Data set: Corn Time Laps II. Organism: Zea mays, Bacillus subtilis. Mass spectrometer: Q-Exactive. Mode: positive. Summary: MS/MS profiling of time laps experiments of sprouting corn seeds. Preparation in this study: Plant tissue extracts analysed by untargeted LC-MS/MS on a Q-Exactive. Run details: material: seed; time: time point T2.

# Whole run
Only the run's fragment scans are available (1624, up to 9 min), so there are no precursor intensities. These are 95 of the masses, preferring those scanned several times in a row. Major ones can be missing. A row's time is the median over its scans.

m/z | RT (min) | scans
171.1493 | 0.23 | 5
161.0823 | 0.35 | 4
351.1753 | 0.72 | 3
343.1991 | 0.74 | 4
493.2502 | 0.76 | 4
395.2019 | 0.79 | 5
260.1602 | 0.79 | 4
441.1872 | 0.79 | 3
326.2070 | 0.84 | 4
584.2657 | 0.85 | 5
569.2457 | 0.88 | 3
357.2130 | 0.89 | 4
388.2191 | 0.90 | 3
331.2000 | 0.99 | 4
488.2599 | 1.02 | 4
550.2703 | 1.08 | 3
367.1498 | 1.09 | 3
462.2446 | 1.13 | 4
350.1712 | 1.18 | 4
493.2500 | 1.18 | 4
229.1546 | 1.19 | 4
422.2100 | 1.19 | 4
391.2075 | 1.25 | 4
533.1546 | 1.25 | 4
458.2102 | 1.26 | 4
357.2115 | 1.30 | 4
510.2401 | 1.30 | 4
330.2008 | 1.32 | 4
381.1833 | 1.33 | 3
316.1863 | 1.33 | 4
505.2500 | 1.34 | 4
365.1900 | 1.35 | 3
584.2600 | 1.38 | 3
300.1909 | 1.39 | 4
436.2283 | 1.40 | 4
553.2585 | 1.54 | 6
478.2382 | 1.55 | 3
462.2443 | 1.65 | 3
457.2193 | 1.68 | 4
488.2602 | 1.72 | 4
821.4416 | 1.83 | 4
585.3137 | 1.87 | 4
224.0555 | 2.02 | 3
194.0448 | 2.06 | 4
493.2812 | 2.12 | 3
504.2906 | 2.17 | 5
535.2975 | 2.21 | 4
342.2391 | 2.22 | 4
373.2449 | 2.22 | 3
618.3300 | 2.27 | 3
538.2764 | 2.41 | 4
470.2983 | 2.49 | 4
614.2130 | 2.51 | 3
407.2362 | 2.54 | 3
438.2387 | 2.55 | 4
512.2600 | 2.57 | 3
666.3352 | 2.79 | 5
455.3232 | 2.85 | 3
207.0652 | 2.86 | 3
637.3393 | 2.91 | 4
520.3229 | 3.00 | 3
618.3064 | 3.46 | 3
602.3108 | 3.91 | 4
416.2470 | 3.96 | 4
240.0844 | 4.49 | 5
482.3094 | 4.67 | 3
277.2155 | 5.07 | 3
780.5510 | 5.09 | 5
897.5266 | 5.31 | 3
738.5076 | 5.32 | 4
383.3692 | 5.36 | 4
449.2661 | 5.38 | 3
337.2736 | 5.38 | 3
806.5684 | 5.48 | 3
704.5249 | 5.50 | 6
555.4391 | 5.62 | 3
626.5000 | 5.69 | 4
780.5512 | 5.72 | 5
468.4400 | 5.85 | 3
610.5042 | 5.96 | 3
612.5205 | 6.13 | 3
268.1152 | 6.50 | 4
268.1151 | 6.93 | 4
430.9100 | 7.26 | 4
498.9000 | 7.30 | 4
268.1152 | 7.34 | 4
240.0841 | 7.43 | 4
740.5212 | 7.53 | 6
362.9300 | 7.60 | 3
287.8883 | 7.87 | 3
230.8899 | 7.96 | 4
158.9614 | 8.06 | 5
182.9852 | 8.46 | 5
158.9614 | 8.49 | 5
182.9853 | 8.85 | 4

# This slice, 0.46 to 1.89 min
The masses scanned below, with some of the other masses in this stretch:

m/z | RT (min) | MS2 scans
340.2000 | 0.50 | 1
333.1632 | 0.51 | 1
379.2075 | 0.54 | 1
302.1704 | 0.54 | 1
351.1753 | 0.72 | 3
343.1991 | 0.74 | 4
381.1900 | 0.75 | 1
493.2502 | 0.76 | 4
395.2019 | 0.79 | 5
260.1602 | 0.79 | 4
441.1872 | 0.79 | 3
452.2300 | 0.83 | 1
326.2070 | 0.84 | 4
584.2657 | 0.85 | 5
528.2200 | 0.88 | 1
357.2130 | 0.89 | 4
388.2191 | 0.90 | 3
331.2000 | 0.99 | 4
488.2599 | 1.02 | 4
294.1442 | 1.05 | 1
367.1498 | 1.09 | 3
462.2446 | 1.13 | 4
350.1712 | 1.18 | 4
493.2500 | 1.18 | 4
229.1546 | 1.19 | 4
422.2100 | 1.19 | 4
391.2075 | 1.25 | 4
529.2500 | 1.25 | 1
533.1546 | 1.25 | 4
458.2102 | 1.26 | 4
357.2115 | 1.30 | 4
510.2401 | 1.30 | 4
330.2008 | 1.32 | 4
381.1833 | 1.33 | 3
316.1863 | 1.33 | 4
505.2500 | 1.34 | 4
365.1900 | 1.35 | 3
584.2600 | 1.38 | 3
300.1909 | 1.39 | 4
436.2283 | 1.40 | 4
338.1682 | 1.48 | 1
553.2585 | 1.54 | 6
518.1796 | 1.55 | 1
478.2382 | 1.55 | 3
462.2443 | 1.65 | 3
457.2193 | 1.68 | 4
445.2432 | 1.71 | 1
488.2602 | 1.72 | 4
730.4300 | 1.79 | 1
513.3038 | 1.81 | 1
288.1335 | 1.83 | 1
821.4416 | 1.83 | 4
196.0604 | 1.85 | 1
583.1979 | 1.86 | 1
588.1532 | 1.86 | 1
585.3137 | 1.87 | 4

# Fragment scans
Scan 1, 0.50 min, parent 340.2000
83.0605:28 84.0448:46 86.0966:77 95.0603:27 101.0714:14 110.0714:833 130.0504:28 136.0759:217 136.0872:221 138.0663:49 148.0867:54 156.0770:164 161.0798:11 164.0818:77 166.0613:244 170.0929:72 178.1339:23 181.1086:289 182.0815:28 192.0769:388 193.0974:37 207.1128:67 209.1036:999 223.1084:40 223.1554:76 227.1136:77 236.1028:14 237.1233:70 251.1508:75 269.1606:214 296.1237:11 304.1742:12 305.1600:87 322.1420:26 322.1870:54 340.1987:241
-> C15H26N5O4+; most likely C15H25N5O4 as [M+H]+. No structure assigned. Confidence 0.96. Likely class: Polypeptides.
Assigned peaks:
84.0448 C4H6NO+
86.0966 C5H12N+
110.0714 C5H8N3+
136.0759 C8H10NO+
136.0872 C7H10N3+
138.0663 C6H8N3O+
148.0867 C8H10N3+
156.0770 C6H10N3O2+
164.0818 C8H10N3O+
166.0613 C7H8N3O2+
170.0929 C7H12N3O2+
181.1086 C8H13N4O+
192.0769 C9H10N3O2+
207.1128 C11H15N2O2+
209.1036 C9H13N4O2+
223.1554 C11H19N4O+
227.1136 C9H15N4O3+
237.1233 C12H17N2O3+
251.1508 C12H19N4O2+ (C3H7NO2 lost)
269.1606 C12H21N4O3+ (C3H5NO lost)
305.1600 C15H21N4O3+ (H2O + NH3 lost)
322.1870 C15H24N5O3+ (H2O lost)
340.1987 precursor
Possible structures for C15H25N5O4 [M+H]+ (probability):
CCC(C)C(NC(=O)C(Cc1cnc[nH]1)NC(=O)C(C)N)C(=O)O, p=0.14
CC(C)CC(NC(=O)C(Cc1cnc[nH]1)NC(=O)C(C)N)C(=O)O, p=0.13
not listed, p=0.73

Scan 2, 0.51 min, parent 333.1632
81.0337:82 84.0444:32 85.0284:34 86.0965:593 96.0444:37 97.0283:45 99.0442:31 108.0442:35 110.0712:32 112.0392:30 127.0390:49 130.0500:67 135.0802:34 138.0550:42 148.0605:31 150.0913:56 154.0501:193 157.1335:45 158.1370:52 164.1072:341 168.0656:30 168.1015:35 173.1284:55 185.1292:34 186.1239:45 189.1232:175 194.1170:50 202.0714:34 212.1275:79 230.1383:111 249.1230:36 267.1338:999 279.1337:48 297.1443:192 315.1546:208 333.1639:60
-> Ion formula C14H25N2O7+; adduct and structure open. Confidence 0.99. Likely class: Carboxylic acids and derivatives.
Assigned peaks:
81.0337 C5H5O+
86.0965 C5H12N+
97.0283 C5H5O2+
127.0390 C6H7O3+
130.0500 C5H8NO3+
138.0550 C7H8NO2+
150.0913 C9H12NO+
154.0501 C7H8NO3+
157.1335 C8H17N2O+
164.1072 C10H14NO+
173.1284 C8H17N2O2+
189.1232 C8H17N2O3+
194.1170 C11H16NO2+
212.1275 C11H18NO3+
230.1383 C11H20NO4+
267.1338 C13H19N2O4+
279.1337 C14H19N2O4+ (3 H2O lost)
297.1443 C14H21N2O5+ (2 H2O lost)
315.1546 C14H23N2O6+ (H2O lost)
333.1639 precursor

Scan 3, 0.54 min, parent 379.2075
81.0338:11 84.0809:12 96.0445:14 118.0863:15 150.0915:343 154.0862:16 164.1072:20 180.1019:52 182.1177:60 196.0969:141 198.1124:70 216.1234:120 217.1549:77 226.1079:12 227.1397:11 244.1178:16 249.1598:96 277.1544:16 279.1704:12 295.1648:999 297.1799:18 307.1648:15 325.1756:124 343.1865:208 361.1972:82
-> C16H31N2O8+; most likely C16H30N2O8 as [M+H]+. No structure assigned. Confidence 0.99. Likely class: Carboxylic acids and derivatives.
Assigned peaks:
150.0915 C9H12NO+
180.1019 C10H14NO2+
182.1177 C10H16NO2+
196.0969 C10H14NO3+
198.1124 C10H16NO3+
216.1234 C10H18NO4+
217.1549 C10H21N2O3+
249.1598 C14H21N2O2+
295.1648 C15H23N2O4+
325.1756 C16H25N2O5+ (3 H2O lost)
343.1865 C16H27N2O6+ (2 H2O lost)
361.1972 C16H29N2O7+ (H2O lost)
Possible structures for C16H30N2O8 [M+H]+ (probability):
CC(C)C(NC(=O)C(NCC(=O)C(O)C(O)C(O)CO)C(C)C)C(=O)O (in silico), p=0.15
CC(C)C(NC(=O)C(NCC1(O)OCC(O)C(O)C1O)C(C)C)C(=O)O (in silico), p=0.04
not listed, p=0.81

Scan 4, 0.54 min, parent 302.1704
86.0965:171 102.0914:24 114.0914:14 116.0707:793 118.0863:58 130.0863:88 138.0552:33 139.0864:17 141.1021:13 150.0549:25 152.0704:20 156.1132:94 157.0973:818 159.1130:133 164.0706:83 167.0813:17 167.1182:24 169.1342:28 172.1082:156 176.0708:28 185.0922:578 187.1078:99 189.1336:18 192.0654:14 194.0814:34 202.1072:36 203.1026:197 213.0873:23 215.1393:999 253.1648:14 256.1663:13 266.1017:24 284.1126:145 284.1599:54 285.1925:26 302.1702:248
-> C13H24N3O5+; most likely C13H23N3O5 as [M+H]+. No structure assigned. Confidence 0.99. Likely class: Carboxylic acids and derivatives.
Assigned peaks:
86.0965 C5H12N+
116.0707 C5H10NO2+
118.0863 C5H12NO2+
130.0863 C6H12NO2+
156.1132 C7H14N3O+
157.0973 C7H13N2O2+
159.1130 C7H15N2O2+
164.0706 C9H10NO2+
172.1082 C7H14N3O2+
185.0922 C8H13N2O3+
187.1078 C8H15N2O3+
203.1026 C8H15N2O4+ (C5H9NO lost)
215.1393 C10H19N2O3+ (C3H5NO2 lost)
284.1599 C13H22N3O4+ (H2O lost)
302.1702 precursor
Possible structures for C13H23N3O5 [M+H]+ (probability):
Ser-Pro-Val, CC(C)C(NC(=O)C1CCCN1C(=O)C(N)CO)C(=O)O, p=0.18
Val-Ser-Pro, CC(C)C(N)C(=O)NC(CO)C(=O)N1CCCC1C(=O)O, p=0.04
not listed, p=0.78

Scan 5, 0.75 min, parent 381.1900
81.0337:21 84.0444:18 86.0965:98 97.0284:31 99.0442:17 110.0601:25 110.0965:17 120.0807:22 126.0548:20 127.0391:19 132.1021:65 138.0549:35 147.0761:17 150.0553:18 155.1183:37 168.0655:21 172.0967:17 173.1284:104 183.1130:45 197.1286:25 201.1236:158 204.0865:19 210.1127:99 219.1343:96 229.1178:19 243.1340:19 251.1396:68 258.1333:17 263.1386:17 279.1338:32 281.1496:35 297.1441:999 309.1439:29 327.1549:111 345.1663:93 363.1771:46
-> C15H29N2O9+; most likely C15H28N2O9 as [M+H]+. No structure assigned. Confidence 0.92. Likely class: Carboxylic acids and derivatives.
Assigned peaks:
86.0965 C5H12N+
132.1021 C6H14NO2+
173.1284 C8H17N2O2+
183.1130 C9H15N2O2+
201.1236 C9H17N2O3+
219.1343 C9H19N2O4+
251.1396 C13H19N2O3+
297.1441 C14H21N2O5+
327.1549 C15H23N2O6+ (3 H2O lost)
345.1663 C15H25N2O7+ (2 H2O lost)
363.1771 C15H27N2O8+ (H2O lost)

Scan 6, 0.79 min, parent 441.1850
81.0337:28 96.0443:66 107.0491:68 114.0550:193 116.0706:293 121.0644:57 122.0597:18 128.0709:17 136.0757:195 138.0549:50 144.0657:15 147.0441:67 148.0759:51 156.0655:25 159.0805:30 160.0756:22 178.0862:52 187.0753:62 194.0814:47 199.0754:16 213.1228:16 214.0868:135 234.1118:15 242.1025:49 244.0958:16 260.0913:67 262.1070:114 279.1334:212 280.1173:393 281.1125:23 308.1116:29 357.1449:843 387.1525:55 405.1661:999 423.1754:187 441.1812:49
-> C20H29N2O9+; most likely C20H28N2O9 as [M+H]+. No structure assigned. Confidence 0.81.
Assigned peaks:
96.0443 C5H6NO+
107.0491 C7H7O+
114.0550 C5H8NO2+
116.0706 C5H10NO2+
121.0644 C8H9O+
136.0757 C8H10NO+
138.0549 C7H8NO2+
147.0441 C9H7O2+
148.0759 C9H10NO+
178.0862 C10H12NO2+
187.0753 C12H11O2+
194.0814 C10H12NO3+
214.0868 C13H12NO2+
242.1025 C11H16NO5+
260.0913 C14H14NO4+
262.1070 C14H16NO4+
279.1334 C14H19N2O4+
280.1173 C14H18NO5+
357.1449 C19H21N2O5+
405.1661 C20H25N2O7+ (2 H2O lost)
423.1754 C20H27N2O8+ (H2O lost)
Possible structures for C20H28N2O9 [M+H]+ (probability):
O=C(CNC(Cc1ccc(O)cc1)C(=O)N1CCCC1C(=O)O)C(O)C(O)C(O)CO (in silico), p=0.09
O=C(O)C1CCCN1C(=O)C(Cc1ccc(O)cc1)NCC1(O)OC(CO)C(O)C1O (in silico), p=0.05
not listed, p=0.86

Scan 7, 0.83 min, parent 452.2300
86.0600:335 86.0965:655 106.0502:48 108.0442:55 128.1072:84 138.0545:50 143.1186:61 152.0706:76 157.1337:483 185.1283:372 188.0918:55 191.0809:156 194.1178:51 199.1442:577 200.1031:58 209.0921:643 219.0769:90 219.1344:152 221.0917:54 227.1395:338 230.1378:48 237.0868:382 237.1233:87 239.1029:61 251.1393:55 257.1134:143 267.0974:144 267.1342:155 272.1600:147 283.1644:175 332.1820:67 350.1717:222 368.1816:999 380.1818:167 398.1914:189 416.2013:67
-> Small ions: 143.1186 C7H15N2O+, 86.0965 C5H12N+, 86.0600 C4H8NO+. Commonly read as 86.0965 (leucine or isoleucine immonium), though other structures fit. Ranked ion formulas (unconfirmed): C24H30N5O4+ 0.11. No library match.

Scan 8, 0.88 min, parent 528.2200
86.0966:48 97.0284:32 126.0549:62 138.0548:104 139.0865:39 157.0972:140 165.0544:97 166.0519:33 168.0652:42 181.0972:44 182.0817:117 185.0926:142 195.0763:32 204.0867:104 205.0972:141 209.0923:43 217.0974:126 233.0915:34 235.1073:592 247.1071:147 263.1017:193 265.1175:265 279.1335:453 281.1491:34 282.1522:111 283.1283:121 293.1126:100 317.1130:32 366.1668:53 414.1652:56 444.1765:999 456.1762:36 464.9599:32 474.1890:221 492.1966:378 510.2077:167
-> Mass differences fit H2O to 510.2077, 2 H2O to 492.1966, 3 H2O to 474.1890. Ranked ion formulas (unconfirmed): C23H34N3O11+ 0.08. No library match.

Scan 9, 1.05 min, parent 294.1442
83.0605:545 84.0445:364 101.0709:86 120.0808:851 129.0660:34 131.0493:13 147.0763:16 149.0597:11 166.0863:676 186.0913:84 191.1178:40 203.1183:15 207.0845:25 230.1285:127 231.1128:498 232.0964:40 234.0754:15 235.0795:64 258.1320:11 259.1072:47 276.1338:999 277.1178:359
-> Ion formula C14H20N3O4+; adduct and structure open. Confidence 1.00. Likely class: Carboxylic acids and derivatives.
Assigned peaks:
83.0605 C4H7N2+
84.0445 C4H6NO+
101.0709 C4H9N2O+
120.0808 C8H10N+
166.0863 C9H12NO2+
186.0913 C12H12NO+
230.1285 C13H16N3O+ (CH2O2 + H2O lost)
231.1128 C13H15N2O2+ (CH5NO2 lost)
232.0964 C13H14NO3+ (CH6N2O lost)
259.1072 C14H15N2O3+ (H2O + NH3 lost)
276.1338 C14H18N3O3+ (H2O lost)
277.1178 C14H17N2O4+ (NH3 lost)

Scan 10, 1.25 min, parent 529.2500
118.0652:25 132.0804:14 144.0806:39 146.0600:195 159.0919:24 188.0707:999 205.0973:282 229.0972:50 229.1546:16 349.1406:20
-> C32H34FN2O4+ fits the precursor's mass; [M+H]+ of C32H33FN2O4. Structure not assigned.
Assigned peaks:
146.0600 C9H8NO+

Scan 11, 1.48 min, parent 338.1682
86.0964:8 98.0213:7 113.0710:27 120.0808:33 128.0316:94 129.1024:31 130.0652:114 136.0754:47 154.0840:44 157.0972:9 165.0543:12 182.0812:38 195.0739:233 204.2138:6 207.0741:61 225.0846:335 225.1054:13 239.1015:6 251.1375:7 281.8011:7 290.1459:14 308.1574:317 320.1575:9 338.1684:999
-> C14H25N3NaO5+; most likely C14H25N3O5 as [M+Na]+. No structure assigned. Confidence 0.97.
Assigned peaks:
113.0710 C5H9N2O+
120.0808 C8H10N+
128.0316 C3H7NNaO3+
129.1024 C6H13N2O+
130.0652 C9H8N+
136.0754 C8H10NO+
154.0840 C6H13NNaO2+
182.0812 C9H12NO3+
195.0739 C7H12N2NaO3+
207.0741 C8H12N2NaO3+
225.0846 C8H14N2NaO4+
290.1459 C13H21N3NaO3+ (CH4O2 lost)
308.1574 C13H23N3NaO4+ (CH2O lost)
338.1684 precursor

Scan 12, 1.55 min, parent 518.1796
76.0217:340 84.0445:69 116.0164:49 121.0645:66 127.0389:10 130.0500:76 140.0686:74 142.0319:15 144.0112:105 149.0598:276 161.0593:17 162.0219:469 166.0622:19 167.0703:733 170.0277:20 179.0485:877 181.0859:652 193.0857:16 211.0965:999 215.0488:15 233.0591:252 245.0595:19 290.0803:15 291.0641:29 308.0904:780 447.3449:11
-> C21H32N3O10S+; most likely C21H31N3O10S as [M+H]+. No structure assigned. Confidence 0.88.
Assigned peaks:
76.0217 C2H6NS+
84.0445 C4H6NO+
116.0164 C4H6NOS+
121.0645 C8H9O+
130.0500 C5H8NO3+
144.0112 C5H6NO2S+
149.0598 C9H9O2+
162.0219 C5H8NO3S+
167.0703 C9H11O3+
181.0859 C10H13O3+
211.0965 C11H15O4+
Possible structures for C21H31N3O10S [M+H]+ (probability):
COc1cc(C(CCO)SCC(NC(=O)CCC(N)C(=O)O)C(=O)NCC(=O)O)cc(OC)c1O (in silico), p=0.22
not listed, p=0.78

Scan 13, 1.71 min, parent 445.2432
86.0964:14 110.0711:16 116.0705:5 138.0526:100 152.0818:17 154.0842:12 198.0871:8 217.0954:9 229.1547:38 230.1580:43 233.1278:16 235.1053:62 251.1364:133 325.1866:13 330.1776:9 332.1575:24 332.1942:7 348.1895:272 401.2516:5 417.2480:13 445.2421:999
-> C21H34N4NaO5+; most likely C21H34N4O5 as [M+Na]+. No structure assigned. Confidence 0.97. Likely class: Polypeptides.
Assigned peaks:
86.0964 C5H12N+
110.0711 C5H8N3+
138.0526 C5H9NNaO2+
152.0818 C7H10N3O+
154.0842 C6H13NNaO2+
332.1575 C15H23N3NaO4+
417.2480 C20H34N4NaO4+ (CO lost)
445.2421 precursor
Possible structures for C21H34N4O5 [M+Na]+ (probability):
CC(C)CC(N)C(=O)N1CCCC1C(=O)N1CCCC1C(=O)N1CCCC1C(=O)O (in silico), p=0.09
CCC(C)C(N)C(=O)N1CCCC1C(=O)N1CCCC1C(=O)N1CCCC1C(=O)O (in silico), p=0.06
not listed, p=0.85

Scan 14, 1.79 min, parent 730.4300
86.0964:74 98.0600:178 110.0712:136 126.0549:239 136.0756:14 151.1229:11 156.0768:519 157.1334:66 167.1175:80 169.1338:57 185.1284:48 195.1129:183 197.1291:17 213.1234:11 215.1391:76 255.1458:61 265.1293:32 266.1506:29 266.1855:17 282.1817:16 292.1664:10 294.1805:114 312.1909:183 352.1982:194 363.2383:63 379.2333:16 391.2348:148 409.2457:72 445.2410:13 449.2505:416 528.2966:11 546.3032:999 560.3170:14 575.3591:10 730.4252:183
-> C35H56N9O8+; most likely C35H55N9O8 as [M+H]+. No structure assigned. Confidence 0.90. Likely class: Polypeptides.
Assigned peaks:
86.0964 C5H12N+
98.0600 C5H8NO+
110.0712 C5H8N3+
126.0549 C6H8NO2+
156.0768 C6H10N3O2+
157.1334 C8H17N2O+
167.1175 C9H15N2O+
169.1338 C9H17N2O+
185.1284 C9H17N2O2+
195.1129 C10H15N2O2+
215.1391 C10H19N2O3+
730.4252 precursor
Possible structures for C35H55N9O8 [M+H]+ (probability):
CCC(C)C(NC(=O)C(C)N)C(=O)N1CCCC1C(=O)N1CCCC1C(=O)N1CCCC1C(=O)NC(C(=O)NC(Cc1cnc[nH]1)C(=O)O)C(C)C (in silico), p=0.13
not listed, p=0.87

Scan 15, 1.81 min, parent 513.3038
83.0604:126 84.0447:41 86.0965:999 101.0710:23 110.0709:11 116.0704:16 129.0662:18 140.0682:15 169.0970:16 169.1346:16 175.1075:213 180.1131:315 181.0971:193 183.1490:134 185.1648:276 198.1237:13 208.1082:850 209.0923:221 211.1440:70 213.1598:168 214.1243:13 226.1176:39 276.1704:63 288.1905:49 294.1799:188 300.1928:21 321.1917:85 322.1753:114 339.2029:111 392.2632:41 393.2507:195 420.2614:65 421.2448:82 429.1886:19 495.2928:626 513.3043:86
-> C23H41N6O7+; most likely C23H40N6O7 as [M+H]+. No structure assigned. Confidence 0.99. Likely class: Polypeptides.
Assigned peaks:
83.0604 C4H7N2+
84.0447 C4H6NO+
86.0965 C5H12N+
175.1075 C7H15N2O3+
180.1131 C9H14N3O+
181.0971 C9H13N2O2+
183.1490 C10H19N2O+
185.1648 C10H21N2O+
208.1082 C10H14N3O2+
209.0923 C10H13N2O3+
211.1440 C11H19N2O2+
213.1598 C11H21N2O2+
276.1704 C15H22N3O2+
322.1753 C16H24N3O4+
339.2029 C16H27N4O4+
393.2507 C20H33N4O4+
420.2614 C21H34N5O4+ (C2H7NO3 lost)
421.2448 C21H33N4O5+ (C2H8N2O2 lost)
495.2928 C23H39N6O6+ (H2O lost)
513.3043 precursor
Possible structures for C23H40N6O7 [M+H]+ (probability):
CC(C)CC(NC(=O)C1CCCN1C(=O)C(N)CCC(N)=O)C(=O)NC(C(=O)NCC(=O)O)C(C)C (in silico), p=0.10
not listed, p=0.90

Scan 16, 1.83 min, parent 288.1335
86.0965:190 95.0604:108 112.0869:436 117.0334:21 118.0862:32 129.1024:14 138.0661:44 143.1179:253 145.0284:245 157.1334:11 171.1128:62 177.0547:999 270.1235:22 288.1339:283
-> Ion formula probably C15H18N3O3+. Confidence 0.51.
Assigned peaks:
86.0965 C5H12N+
95.0604 C5H7N2+
112.0869 C5H10N3+
138.0661 C6H8N3O+
145.0284 C9H5O2+
177.0547 C10H9O3+
288.1339 precursor

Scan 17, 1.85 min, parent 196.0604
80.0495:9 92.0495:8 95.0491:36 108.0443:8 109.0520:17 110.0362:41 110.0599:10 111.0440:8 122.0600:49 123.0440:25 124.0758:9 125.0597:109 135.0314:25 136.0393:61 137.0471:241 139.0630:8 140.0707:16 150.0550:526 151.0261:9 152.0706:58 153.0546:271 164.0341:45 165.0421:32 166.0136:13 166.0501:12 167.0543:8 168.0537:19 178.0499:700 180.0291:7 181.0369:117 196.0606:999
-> Ion formula C9H10NO4+; adduct and structure open. Confidence 1.00.
Assigned peaks:
95.0491 C6H7O+
122.0600 C7H8NO+ (C2H2O3 lost)
125.0597 C7H9O2+ (C2HNO2 lost)
136.0393 C7H6NO2+ (C2H4O2 lost)
137.0471 C7H7NO2+•
150.0550 C8H8NO2+ (CH2O2 lost)
152.0706 C8H10NO2+ (CO2 lost)
153.0546 C8H9O3+ (HNCO lost)
164.0341 C8H6NO3+ (CH4O lost)
178.0499 C9H8NO3+ (H2O lost)
181.0369 C8H7NO4+•
196.0606 precursor

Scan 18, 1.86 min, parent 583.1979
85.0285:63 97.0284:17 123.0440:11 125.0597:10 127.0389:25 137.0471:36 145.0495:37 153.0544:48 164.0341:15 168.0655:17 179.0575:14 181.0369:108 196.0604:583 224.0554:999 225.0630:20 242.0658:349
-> C22H35N2O16+; most likely C22H31NO16 as [M+NH4]+. No structure assigned. Confidence 0.99.
Assigned peaks:
85.0285 C4H5O2+
153.0544 C8H9O3+
181.0369 C8H7NO4+•
196.0604 C9H10NO4+
224.0554 C10H10NO5+
242.0658 C10H12NO6+

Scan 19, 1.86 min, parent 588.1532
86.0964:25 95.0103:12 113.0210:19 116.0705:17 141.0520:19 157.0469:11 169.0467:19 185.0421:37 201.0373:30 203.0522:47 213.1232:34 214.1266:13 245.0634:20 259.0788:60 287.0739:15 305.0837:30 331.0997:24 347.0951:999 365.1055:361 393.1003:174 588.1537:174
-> Elutes with scan 18, and the two masses fit one molecule, C22H31NO16, as [M+NH4]+ there and [M+Na]+ here. That would make the ion C22H31NNaO16+.
Assigned peaks:
203.0522 C6H12NaO6+
259.0788 C9H16NaO7+
588.1537 precursor

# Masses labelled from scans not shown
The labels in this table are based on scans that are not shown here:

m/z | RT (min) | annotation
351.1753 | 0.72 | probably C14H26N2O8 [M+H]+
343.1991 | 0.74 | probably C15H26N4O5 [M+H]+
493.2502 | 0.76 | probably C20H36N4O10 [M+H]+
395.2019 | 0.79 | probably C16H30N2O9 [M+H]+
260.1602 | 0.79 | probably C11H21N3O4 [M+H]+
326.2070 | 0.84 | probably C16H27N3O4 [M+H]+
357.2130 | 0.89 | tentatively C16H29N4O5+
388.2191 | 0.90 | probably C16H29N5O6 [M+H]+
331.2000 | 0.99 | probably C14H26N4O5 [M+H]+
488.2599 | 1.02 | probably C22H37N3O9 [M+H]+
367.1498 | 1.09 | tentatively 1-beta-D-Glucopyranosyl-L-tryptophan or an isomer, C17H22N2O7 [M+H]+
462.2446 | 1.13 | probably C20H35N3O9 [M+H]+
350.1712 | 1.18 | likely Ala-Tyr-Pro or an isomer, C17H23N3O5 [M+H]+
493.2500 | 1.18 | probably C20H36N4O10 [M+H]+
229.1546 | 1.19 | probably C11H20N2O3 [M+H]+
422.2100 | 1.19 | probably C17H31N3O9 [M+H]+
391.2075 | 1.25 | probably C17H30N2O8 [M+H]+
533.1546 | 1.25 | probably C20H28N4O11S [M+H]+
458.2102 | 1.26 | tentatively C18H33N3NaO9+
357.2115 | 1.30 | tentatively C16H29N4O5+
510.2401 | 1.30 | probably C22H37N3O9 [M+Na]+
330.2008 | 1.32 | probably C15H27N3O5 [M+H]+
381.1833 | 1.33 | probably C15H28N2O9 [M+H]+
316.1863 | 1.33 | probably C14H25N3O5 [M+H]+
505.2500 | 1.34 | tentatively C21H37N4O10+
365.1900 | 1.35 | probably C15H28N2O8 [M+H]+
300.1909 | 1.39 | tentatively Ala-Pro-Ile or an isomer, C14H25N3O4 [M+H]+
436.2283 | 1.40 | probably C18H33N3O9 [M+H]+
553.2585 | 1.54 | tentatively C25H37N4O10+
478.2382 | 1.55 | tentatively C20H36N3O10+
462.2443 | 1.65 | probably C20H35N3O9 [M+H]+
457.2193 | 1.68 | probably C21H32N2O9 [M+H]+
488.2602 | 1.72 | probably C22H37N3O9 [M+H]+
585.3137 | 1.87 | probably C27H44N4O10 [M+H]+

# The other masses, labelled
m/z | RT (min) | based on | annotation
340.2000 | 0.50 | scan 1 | probably C15H25N5O4 [M+H]+
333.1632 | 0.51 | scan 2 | C14H25N2O7+
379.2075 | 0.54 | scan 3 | probably C16H30N2O8 [M+H]+
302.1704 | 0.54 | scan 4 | probably C13H23N3O5 [M+H]+
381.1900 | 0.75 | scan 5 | probably C15H28N2O9 [M+H]+
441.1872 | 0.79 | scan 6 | probably C20H28N2O9 [M+H]+
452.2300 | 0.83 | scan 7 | no label
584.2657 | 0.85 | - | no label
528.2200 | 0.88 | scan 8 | no label
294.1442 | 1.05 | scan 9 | C14H20N3O4+
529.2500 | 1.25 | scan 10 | probably C32H33FN2O4 [M+H]+
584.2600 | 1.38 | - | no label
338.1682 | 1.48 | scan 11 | probably C14H25N3O5 [M+Na]+
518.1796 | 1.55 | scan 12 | probably C21H31N3O10S [M+H]+
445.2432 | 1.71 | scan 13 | probably C21H34N4O5 [M+Na]+
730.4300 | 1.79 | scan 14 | probably C35H55N9O8 [M+H]+
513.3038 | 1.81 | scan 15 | probably C23H40N6O7 [M+H]+
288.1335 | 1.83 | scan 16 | tentatively C15H18N3O3+
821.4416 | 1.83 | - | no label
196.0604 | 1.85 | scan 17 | C9H10NO4+
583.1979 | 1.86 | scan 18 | probably C22H31NO16 [M+NH4]+
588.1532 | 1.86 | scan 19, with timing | probably [M+Na]+ of the molecule that gives 583.1979 (C22H31NO16)

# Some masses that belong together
- At 1.86 min, 2 masses probably come from one molecule, C22H31NO16: 583.1979 [M+NH4]+ and 588.1532 [M+Na]+.